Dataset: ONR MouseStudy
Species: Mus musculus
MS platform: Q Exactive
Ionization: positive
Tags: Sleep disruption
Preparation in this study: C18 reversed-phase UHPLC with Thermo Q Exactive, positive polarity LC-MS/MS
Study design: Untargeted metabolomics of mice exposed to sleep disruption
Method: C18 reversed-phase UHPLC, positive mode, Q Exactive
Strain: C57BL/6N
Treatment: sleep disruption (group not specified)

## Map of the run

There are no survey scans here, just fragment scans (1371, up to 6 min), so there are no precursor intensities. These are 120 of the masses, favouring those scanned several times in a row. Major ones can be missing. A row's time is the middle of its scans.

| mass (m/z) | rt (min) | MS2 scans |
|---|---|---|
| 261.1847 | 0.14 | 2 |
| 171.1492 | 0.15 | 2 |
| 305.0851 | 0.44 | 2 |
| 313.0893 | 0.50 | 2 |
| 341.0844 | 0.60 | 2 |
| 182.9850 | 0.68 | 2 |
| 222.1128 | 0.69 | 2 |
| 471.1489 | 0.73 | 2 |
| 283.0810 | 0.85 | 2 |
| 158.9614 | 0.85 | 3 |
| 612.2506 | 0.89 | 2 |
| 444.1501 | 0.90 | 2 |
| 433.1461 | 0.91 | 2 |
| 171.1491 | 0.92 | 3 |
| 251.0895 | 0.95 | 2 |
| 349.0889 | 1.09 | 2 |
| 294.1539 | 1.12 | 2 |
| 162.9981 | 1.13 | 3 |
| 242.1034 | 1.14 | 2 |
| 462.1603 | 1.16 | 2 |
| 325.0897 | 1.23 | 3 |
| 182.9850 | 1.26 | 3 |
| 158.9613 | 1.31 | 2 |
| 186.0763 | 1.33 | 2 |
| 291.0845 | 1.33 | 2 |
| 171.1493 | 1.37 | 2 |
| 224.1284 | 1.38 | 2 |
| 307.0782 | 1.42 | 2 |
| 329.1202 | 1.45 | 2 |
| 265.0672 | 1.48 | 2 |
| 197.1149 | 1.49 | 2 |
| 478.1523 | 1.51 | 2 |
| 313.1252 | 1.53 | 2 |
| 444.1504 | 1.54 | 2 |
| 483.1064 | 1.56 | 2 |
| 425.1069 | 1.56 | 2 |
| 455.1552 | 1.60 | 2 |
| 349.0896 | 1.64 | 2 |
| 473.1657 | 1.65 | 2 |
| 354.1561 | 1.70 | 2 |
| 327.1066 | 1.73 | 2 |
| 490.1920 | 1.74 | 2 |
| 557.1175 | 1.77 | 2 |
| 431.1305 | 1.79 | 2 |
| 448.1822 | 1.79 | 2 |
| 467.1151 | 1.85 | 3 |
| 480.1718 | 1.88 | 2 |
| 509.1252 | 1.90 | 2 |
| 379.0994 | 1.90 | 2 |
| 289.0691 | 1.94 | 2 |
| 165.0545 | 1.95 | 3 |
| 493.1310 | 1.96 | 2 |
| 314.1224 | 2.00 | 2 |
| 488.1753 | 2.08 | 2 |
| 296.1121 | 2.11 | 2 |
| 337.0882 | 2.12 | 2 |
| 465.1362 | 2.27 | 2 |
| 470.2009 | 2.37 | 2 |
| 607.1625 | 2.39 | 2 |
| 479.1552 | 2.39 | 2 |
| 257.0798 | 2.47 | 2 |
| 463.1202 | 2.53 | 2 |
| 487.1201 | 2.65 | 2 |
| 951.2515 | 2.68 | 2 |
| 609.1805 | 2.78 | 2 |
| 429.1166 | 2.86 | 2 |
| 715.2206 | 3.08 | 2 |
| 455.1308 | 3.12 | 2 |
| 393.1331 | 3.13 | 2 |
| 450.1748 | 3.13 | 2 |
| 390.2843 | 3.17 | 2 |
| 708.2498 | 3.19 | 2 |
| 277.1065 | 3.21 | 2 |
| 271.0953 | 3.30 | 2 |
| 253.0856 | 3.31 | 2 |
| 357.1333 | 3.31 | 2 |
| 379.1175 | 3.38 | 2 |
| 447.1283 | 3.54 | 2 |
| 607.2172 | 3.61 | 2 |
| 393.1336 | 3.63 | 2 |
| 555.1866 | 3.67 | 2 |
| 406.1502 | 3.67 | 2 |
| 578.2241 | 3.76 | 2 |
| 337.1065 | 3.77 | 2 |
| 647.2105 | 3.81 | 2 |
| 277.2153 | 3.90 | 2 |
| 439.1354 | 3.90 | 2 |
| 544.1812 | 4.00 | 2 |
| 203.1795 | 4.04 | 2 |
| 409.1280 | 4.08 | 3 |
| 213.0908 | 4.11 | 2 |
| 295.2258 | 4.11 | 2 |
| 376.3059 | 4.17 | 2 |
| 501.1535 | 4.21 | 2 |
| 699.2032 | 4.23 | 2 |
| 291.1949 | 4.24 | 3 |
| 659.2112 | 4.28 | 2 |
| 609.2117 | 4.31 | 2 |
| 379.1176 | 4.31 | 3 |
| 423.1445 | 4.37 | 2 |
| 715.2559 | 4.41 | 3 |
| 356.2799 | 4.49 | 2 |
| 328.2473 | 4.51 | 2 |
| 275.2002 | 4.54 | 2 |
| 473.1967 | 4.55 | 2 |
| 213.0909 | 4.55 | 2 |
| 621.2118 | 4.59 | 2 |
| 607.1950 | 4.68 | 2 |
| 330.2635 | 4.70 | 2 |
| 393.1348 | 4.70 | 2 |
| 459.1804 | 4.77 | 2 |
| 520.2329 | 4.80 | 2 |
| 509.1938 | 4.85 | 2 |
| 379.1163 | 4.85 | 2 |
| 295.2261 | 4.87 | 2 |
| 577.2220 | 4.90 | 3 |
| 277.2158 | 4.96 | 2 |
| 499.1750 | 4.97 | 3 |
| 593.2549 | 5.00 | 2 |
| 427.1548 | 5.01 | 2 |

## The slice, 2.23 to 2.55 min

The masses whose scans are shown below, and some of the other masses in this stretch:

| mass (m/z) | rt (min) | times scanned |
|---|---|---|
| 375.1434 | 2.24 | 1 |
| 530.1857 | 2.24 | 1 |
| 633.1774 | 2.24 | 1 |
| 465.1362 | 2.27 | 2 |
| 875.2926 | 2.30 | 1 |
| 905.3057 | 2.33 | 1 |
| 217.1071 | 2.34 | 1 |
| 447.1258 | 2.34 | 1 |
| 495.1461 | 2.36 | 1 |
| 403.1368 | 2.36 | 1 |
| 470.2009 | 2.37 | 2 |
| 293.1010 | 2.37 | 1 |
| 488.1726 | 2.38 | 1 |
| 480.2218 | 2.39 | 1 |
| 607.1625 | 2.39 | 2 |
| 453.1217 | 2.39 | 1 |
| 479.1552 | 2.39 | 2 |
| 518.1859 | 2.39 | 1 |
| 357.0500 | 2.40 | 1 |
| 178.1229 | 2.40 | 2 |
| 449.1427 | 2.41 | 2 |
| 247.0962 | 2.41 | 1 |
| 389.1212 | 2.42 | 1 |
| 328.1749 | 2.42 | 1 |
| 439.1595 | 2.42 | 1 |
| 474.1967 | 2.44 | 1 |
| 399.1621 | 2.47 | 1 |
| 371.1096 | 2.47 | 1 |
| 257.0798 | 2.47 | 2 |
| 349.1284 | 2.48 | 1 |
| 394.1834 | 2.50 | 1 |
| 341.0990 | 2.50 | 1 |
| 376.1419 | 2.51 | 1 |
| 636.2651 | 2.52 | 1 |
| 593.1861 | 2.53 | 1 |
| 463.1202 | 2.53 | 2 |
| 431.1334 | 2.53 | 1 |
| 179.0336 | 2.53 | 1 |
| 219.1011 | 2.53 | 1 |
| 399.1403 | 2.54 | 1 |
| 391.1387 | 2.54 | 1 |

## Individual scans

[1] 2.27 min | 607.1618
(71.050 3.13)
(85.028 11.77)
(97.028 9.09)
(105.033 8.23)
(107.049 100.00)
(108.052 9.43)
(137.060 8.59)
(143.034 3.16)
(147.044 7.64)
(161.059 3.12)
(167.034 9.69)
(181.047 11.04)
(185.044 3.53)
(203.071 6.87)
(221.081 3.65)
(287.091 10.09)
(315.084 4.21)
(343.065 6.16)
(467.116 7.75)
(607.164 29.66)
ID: Low-mass fragments fit 85.028 C4H5O2+. Formula candidates: C26H32NaO15+, score 0.25. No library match.

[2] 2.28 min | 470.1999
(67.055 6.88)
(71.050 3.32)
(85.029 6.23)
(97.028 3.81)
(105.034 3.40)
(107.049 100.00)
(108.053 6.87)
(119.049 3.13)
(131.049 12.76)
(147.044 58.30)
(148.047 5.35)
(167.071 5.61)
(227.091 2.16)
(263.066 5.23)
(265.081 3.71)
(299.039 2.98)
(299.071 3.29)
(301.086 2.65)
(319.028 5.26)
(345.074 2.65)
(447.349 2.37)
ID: Tentative composition C22H32NO10+.
Peak assignments: 67.055: C5H7+ | 85.029: C4H5O2+ | 107.049: C7H7O+ | 131.049: C9H7O+ | 167.071: C9H11O3+

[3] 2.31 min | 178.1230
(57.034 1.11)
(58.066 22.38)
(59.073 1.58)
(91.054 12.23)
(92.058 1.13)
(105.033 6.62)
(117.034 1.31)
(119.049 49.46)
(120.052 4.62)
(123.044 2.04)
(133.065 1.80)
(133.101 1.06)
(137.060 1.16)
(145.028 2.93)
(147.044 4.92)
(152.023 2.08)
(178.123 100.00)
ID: Ion formula C11H16NO+; adduct and structure open.
Chance of each structure for C11H16NO [M]+: (3-formylphenyl)methyl-trimethylazanium, C[N+](C)(C)Cc1cccc(C=O)c1 0.34 | (2-formylphenyl)methyl-trimethylazanium, C[N+](C)(C)Cc1ccccc1C=O 0.27 | trimethyl(phenacyl)azanium, C[N+](C)(C)CC(=O)c1ccccc1 0.16 | (4-formylphenyl)methyl-trimethylazanium, C[N+](C)(C)Cc1ccc(C=O)cc1 0.04 | other 0.19
Peak assignments: 58.066: C3H8N+ loss of C8H8O | 91.054: C7H7+ loss of C4H9NO | 105.033: C7H5O+ loss of C4H11N | 119.049: C8H7O+ loss of C3H9N | 178.123: C11H16NO+ precursor

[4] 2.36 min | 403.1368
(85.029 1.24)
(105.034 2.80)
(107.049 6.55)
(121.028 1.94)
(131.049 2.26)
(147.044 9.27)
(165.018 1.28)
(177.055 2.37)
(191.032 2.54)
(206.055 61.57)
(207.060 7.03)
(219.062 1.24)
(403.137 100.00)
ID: [M+Na]+ of C19H24O8; best candidate, uncertain: COc1cc(C(O)C(CO)Oc2c(OC)cc(CO)cc2OC)ccc1O. Class: Dibenzylbutane lignans.
Chance of each structure for C19H24O8 [M+Na]+: COc1cc(C(O)C(CO)Oc2c(OC)cc(CO)cc2OC)ccc1O 0.54 | other 0.46
Peak assignments: 105.034: C7H5O+ | 107.049: C7H7O+ | 191.032: C8H8NaO4+ | 206.055: C9H11NaO4+• | 403.137: C19H24NaO8+ precursor

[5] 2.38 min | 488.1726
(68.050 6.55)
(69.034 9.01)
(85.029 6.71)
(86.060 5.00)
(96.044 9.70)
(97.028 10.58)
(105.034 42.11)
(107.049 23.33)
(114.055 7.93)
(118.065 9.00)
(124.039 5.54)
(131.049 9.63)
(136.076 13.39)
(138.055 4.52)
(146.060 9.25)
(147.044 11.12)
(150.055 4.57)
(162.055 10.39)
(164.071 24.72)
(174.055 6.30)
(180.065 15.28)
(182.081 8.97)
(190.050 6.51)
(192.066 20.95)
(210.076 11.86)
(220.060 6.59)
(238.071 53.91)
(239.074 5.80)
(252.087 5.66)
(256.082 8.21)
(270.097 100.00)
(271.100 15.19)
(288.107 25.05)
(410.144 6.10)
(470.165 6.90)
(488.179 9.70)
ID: Low-mass fragments fit 118.065 C8H8N+, 114.055 C5H8NO2+, 86.060 C4H8NO+, 85.029 C4H5O2+, 69.034 C4H5O+, 68.050 C4H6N+. Formula candidates: C21H30NO12+, score 0.45; C28H26NO7+, score 0.17; C25H30NO7S+, score 0.15. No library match.

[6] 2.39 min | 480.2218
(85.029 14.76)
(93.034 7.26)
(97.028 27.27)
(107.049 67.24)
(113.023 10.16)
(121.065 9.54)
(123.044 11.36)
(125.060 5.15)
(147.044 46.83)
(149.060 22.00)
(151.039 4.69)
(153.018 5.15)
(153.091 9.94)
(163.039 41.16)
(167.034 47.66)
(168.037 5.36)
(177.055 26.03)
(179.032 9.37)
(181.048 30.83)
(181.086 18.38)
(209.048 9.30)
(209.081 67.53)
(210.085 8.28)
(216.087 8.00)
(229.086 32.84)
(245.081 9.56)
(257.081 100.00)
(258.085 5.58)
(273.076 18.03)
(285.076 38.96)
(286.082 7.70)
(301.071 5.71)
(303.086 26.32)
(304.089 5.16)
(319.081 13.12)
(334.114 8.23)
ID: Low-mass fragments fit 113.023 C5H5O3+, 85.029 C4H5O2+. No confident formula. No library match.

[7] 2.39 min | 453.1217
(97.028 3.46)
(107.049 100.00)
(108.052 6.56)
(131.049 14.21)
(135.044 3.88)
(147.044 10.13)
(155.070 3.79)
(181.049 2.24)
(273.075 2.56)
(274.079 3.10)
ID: Formula candidates: C22H21N4O5S+, score 0.18. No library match.

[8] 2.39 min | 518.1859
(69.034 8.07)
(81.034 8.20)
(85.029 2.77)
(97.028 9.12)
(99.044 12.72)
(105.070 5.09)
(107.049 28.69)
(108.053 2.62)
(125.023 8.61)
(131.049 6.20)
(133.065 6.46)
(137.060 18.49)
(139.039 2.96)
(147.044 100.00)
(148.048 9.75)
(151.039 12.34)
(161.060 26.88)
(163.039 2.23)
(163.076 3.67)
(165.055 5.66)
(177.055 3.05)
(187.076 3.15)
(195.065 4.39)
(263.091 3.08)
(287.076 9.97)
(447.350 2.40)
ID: Tentative composition C22H32NO13+.
Peak assignments: 69.034: C4H5O+ | 81.034: C5H5O+ | 97.028: C5H5O2+ | 99.044: C5H7O2+ | 105.070: C8H9+ | 107.049: C7H7O+ | 125.023: C6H5O3+ | 131.049: C9H7O+ | 133.065: C9H9O+ | 137.060: C8H9O2+ | 151.039: C8H7O3+ | 161.060: C10H9O2+ | 165.055: C9H9O3+ | 195.065: C10H11O4+ | 287.076: C12H15O8+

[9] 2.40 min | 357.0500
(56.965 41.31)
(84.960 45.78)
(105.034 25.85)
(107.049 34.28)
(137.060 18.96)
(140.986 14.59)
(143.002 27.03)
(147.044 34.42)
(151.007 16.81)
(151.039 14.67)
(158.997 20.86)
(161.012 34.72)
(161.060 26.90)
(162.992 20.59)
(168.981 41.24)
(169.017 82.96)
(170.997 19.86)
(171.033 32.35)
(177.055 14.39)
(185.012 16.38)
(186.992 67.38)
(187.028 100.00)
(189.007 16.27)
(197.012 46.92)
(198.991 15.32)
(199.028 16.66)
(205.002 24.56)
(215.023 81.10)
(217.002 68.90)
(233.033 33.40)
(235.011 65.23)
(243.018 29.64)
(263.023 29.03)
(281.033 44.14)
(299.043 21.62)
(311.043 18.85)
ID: Formula candidates: C12H13N4O7S+, score 0.34. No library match.

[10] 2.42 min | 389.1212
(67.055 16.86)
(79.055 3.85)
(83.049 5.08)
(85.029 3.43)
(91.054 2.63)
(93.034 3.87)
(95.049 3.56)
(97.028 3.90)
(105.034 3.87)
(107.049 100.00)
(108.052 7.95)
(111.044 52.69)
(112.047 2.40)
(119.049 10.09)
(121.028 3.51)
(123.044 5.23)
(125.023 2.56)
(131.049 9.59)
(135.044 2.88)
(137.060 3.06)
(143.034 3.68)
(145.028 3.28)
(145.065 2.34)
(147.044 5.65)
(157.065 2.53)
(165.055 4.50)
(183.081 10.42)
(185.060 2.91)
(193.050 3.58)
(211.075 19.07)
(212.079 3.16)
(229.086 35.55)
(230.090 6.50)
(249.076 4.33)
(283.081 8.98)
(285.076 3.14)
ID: Likely formula C20H20O8 ([M+H]+, ion C20H21O8+).
Chance of each structure for C20H20O8 [M+H]+: OCC1OC(Oc2cc(O)cc(C=Cc3ccc(O)cc3)c2)C(O)C(O)=C1O 0.07 | O=C1C(O)C(CO)OC(Oc2ccc(C=Cc3cc(O)cc(O)c3)cc2)C1O (in silico) 0.04 | other 0.89
Peak assignments: 67.055: C5H7+ | 83.049: C5H7O+ | 107.049: C7H7O+ | 111.044: C6H7O2+ | 119.049: C8H7O+ | 123.044: C7H7O2+ | 131.049: C9H7O+ | 165.055: C9H9O3+ | 183.081: C13H11O+ | 211.075: C14H11O2+ loss of C6H10O6 | 229.086: C14H13O3+ loss of C6H8O5 | 249.076: C13H13O5+ loss of C7H8O3 | 283.081: C13H15O7+ loss of C7H6O

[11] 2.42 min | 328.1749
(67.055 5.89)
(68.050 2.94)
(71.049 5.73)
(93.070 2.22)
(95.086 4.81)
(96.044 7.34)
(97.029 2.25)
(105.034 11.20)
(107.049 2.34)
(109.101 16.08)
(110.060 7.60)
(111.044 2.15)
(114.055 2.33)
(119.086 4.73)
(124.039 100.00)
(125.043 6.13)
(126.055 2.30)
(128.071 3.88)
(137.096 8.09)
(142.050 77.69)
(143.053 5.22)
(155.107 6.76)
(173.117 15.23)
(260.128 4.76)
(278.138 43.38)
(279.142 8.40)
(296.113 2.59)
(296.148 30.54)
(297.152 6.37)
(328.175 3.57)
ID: Likely formula C16H25NO6 ([M+H]+, ion C16H26NO6+).
Peak assignments: 67.055: C5H7+ | 71.049: C4H7O+ | 95.086: C7H11+ | 96.044: C5H6NO+ | 105.034: C7H5O+ | 109.101: C8H13+ | 110.060: C6H8NO+ | 119.086: C9H11+ | 124.039: C6H6NO2+ | 137.096: C9H13O+ loss of C7H13NO5 | 142.050: C6H8NO3+ loss of C10H18O3 | 155.107: C9H15O2+ loss of C7H11NO4 | 173.117: C9H17O3+ loss of C7H9NO3 | 260.128: C15H18NO3+ | 278.138: C15H20NO4+ | 296.148: C15H22NO5+ loss of CH4O | 328.175: C16H26NO6+ precursor

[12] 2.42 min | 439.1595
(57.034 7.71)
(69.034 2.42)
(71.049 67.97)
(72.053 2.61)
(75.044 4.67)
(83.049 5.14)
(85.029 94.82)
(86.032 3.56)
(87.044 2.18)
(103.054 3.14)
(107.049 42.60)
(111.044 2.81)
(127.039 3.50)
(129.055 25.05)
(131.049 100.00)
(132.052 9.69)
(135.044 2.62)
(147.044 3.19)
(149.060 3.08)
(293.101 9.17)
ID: [M+H-H2O]+ of C21H28O11; a weak lead is CC1OC(OCC2OC(OC(=O)C=Cc3ccccc3)C(O)C(O)C2O)C(O)C(O)C1O or something close to it. Class: Cinnamic acids and derivatives.
Chance of each structure for C21H28O11 [M+H-H2O]+: CC1OC(OCC2OC(OC(=O)C=Cc3ccccc3)C(O)C(O)C2O)C(O)C(O)C1O 0.34 | other 0.66
Peak assignments: 57.034: C3H5O+ | 71.049: C4H7O+ | 75.044: C3H7O2+ | 83.049: C5H7O+ | 85.029: C4H5O2+ | 107.049: C7H7O+ | 129.055: C6H9O3+ | 131.049: C9H7O+ | 293.101: C15H17O6+ loss of C6H10O4

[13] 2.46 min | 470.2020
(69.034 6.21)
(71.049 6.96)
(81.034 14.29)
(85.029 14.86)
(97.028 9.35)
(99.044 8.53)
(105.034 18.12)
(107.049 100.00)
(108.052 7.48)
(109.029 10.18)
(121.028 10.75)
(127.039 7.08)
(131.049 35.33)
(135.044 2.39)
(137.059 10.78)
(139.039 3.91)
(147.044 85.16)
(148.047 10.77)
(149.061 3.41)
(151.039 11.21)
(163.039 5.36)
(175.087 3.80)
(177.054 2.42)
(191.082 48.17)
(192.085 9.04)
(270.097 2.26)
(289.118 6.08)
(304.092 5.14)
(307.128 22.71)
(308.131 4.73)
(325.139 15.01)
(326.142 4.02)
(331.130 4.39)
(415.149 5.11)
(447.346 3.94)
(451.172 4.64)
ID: Tentative composition C22H32NO10+.
Peak assignments: 69.034: C4H5O+ | 71.049: C4H7O+ | 81.034: C5H5O+ | 85.029: C4H5O2+ | 97.028: C5H5O2+ | 99.044: C5H7O2+ | 105.034: C7H5O+ | 107.049: C7H7O+ | 109.029: C6H5O2+ | 121.028: C7H5O2+ | 127.039: C6H7O3+ | 131.049: C9H7O+ | 137.059: C8H9O2+ | 151.039: C8H7O3+ | 163.039: C9H7O3+

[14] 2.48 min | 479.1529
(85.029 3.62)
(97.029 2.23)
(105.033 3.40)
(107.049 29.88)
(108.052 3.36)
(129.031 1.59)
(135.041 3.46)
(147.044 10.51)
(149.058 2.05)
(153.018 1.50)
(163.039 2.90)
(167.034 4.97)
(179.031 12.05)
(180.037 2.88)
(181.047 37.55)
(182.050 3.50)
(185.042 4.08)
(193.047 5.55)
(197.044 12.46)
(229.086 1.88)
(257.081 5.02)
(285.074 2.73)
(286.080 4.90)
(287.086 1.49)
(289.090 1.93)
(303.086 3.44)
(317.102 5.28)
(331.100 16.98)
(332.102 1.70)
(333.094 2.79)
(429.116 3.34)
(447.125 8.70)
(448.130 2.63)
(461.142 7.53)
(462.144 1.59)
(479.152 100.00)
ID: Likely formula C21H28O11 ([M+Na]+, ion C21H28NaO11+). Class: Cinnamic acids and derivatives. This ion alone may not settle the call.
Peak assignments: 85.029: C4H5O2+ | 97.029: C5H5O2+ | 105.033: C7H5O+ | 107.049: C7H7O+ | 129.031: C7H6NaO+ | 135.041: C6H8NaO2+ | 149.058: C7H10NaO2+ | 163.039: C9H7O3+ | 167.034: C8H7O4+ | 179.031: C7H8NaO4+ | 181.047: C7H10NaO4+ | 185.042: C6H10NaO5+ | 193.047: C8H10NaO4+ | 197.044: C9H9O5+ | 229.086: C14H13O3+ | 257.081: C15H13O4+ | 285.074: C14H14NaO5+ loss of C7H14O6 | 286.080: C14H15NaO5+• | 317.102: C17H17O6+ | 331.100: C12H20NaO9+ loss of C9H8O2 | 333.094: C15H18NaO7+ loss of C6H10O4 | 447.125: C20H24NaO10+ loss of CH4O | 461.142: C21H26NaO10+ loss of H2O | 479.152: C21H28NaO11+ precursor

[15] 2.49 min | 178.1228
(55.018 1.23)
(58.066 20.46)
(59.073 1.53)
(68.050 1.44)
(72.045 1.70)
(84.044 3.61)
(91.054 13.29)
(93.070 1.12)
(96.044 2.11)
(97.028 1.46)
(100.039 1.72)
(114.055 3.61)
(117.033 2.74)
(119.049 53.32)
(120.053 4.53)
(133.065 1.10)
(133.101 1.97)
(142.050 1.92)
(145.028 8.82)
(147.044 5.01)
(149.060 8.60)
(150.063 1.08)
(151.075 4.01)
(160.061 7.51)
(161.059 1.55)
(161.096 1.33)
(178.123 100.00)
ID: Likely formula C11H16NO ([M]+, ion C11H16NO+). This scan alone may not settle the call.
Chance of each structure for C11H16NO [M]+: (3-formylphenyl)methyl-trimethylazanium, C[N+](C)(C)Cc1cccc(C=O)c1 0.23 | trimethyl(phenacyl)azanium, C[N+](C)(C)CC(=O)c1ccccc1 0.13 | (2-formylphenyl)methyl-trimethylazanium, C[N+](C)(C)Cc1ccccc1C=O 0.08 | (4-formylphenyl)methyl-trimethylazanium, C[N+](C)(C)Cc1ccc(C=O)cc1 0.03 | other 0.53
Peak assignments: 58.066: C3H8N+ loss of C8H8O | 84.044: C4H6NO+ loss of C7H10 | 91.054: C7H7+ loss of C4H9NO | 119.049: C8H7O+ loss of C3H9N | 178.123: C11H16NO+ precursor

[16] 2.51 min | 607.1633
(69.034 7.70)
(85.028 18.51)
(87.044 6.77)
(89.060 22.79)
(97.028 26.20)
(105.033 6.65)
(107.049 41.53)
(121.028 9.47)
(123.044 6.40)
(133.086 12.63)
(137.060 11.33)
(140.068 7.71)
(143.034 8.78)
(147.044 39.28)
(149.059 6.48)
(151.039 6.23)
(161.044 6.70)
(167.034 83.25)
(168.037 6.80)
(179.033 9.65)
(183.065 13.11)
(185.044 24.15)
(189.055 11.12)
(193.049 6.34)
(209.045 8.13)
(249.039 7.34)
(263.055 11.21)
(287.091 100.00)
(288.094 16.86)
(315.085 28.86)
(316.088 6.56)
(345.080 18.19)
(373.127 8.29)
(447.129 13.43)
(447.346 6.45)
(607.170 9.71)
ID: Tentative composition C28H31O15+.
Peak assignments: 69.034: C4H5O+ | 85.028: C4H5O2+ | 87.044: C4H7O2+ | 89.060: C4H9O2+ | 97.028: C5H5O2+ | 105.033: C7H5O+ | 107.049: C7H7O+ | 121.028: C7H5O2+ | 123.044: C7H7O2+ | 133.086: C6H13O3+ | 137.060: C8H9O2+ | 143.034: C6H7O4+ | 149.059: C9H9O2+ | 151.039: C8H7O3+ | 161.044: C6H9O5+ | 167.034: C8H7O4+ | 179.033: C9H7O4+ | 183.065: C9H11O4+ | 185.044: C8H9O5+ | 189.055: C11H9O3+ | 193.049: C10H9O4+ | 209.045: C10H9O5+ | 249.039: C12H9O6+ | 263.055: C13H11O6+ | 287.091: C16H15O5+ | 315.085: C17H15O6+ | 345.080: C14H17O10+ | 373.127: C20H21O7+ | 447.129: C22H23O10+ loss of C6H8O5 | 607.170: C28H31O15+ precursor

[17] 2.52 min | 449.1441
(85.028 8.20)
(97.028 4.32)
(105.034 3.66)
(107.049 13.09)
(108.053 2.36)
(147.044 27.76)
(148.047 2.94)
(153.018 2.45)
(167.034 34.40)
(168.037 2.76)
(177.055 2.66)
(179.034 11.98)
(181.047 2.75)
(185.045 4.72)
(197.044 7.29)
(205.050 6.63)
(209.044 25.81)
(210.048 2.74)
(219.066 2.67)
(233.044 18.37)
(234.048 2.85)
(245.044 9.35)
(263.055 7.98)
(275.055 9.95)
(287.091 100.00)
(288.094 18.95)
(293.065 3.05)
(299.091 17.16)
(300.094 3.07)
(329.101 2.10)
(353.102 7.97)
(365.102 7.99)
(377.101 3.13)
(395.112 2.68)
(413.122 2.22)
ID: Likely formula C22H24O10 ([M+H]+, ion C22H25O10+).
Peak assignments: 85.028: C4H5O2+ | 97.028: C5H5O2+ | 107.049: C7H7O+ | 167.034: C8H7O4+ | 179.034: C9H7O4+ | 185.045: C8H9O5+ | 197.044: C9H9O5+ | 205.050: C11H9O4+ | 209.044: C10H9O5+ | 233.044: C12H9O5+ | 245.044: C13H9O5+ | 263.055: C13H11O6+ loss of C9H14O4 | 275.055: C14H11O6+ loss of C8H14O4 | 287.091: C16H15O5+ loss of C6H10O5 | 299.091: C17H15O5+ loss of C5H10O5 | 353.102: C20H17O6+ | 365.102: C21H17O6+

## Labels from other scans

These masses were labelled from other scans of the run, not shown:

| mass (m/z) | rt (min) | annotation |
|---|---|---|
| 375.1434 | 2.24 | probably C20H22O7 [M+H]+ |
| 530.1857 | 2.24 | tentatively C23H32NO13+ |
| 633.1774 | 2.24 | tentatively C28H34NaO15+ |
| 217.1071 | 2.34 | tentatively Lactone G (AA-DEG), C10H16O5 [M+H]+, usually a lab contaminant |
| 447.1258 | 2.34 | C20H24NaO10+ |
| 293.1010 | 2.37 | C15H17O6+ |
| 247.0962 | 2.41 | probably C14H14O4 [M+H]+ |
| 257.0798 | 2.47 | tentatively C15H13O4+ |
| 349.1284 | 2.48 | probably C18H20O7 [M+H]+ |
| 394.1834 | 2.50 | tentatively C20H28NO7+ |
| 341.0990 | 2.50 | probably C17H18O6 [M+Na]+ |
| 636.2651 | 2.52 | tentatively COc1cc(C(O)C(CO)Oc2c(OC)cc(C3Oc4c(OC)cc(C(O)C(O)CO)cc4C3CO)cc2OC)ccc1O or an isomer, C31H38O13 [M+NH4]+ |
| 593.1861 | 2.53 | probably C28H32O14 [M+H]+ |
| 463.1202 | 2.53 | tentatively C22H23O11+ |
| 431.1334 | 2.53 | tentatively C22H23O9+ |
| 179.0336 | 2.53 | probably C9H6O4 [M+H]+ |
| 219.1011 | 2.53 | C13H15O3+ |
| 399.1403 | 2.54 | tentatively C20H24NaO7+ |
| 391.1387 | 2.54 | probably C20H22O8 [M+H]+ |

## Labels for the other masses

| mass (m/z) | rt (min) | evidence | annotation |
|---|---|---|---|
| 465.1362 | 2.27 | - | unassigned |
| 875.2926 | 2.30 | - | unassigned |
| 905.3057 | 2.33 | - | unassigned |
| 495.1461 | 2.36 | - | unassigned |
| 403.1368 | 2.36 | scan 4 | tentatively COc1cc(C(O)C(CO)Oc2c(OC)cc(CO)cc2OC)ccc1O, C19H24O8 [M+Na]+ |
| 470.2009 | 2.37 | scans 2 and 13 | tentatively C22H32NO10+ |
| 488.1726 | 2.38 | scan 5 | unassigned |
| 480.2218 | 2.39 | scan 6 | unassigned |
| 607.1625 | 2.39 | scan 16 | tentatively C28H31O15+ |
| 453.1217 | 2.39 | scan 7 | unassigned |
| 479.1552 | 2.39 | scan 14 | probably C21H28O11 [M+Na]+ |
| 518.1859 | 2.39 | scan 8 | tentatively C22H32NO13+ |
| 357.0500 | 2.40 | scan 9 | unassigned |
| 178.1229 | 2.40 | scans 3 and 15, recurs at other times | probably C11H16NO [M]+ (perhaps background, or a peak's tail) |
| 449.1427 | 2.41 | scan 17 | probably C22H24O10 [M+H]+ |
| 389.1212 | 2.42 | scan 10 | probably C20H20O8 [M+H]+ |
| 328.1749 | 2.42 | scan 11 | probably C16H25NO6 [M+H]+ |
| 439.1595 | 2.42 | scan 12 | tentatively CC1OC(OCC2OC(OC(=O)C=Cc3ccccc3)C(O)C(O)C2O)C(O)C(O)C1O or an isomer, C21H28O11 [M+H-H2O]+ |
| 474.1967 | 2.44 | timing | probably [M+NH4]+ of the molecule that gives 439.1595 (C21H28O11) |
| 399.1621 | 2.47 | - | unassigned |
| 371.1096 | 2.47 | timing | probably [M+Na]+ of the molecule that gives 349.1284 (C18H20O7) |
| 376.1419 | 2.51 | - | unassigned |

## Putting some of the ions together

- At 2.42 min, 2 masses probably come from one molecule, tentatively CC1OC(OCC2OC(OC(=O)C=Cc3ccccc3)C(O)C(O)C2O)C(O)C(O)C1O or an isomer (C21H28O11): 439.1595 [M+H-H2O]+ and 474.1967 [M+NH4]+.
- At 2.48 min, 2 masses probably come from one molecule, C18H20O7: 349.1284 [M+H]+ and 371.1096 [M+Na]+.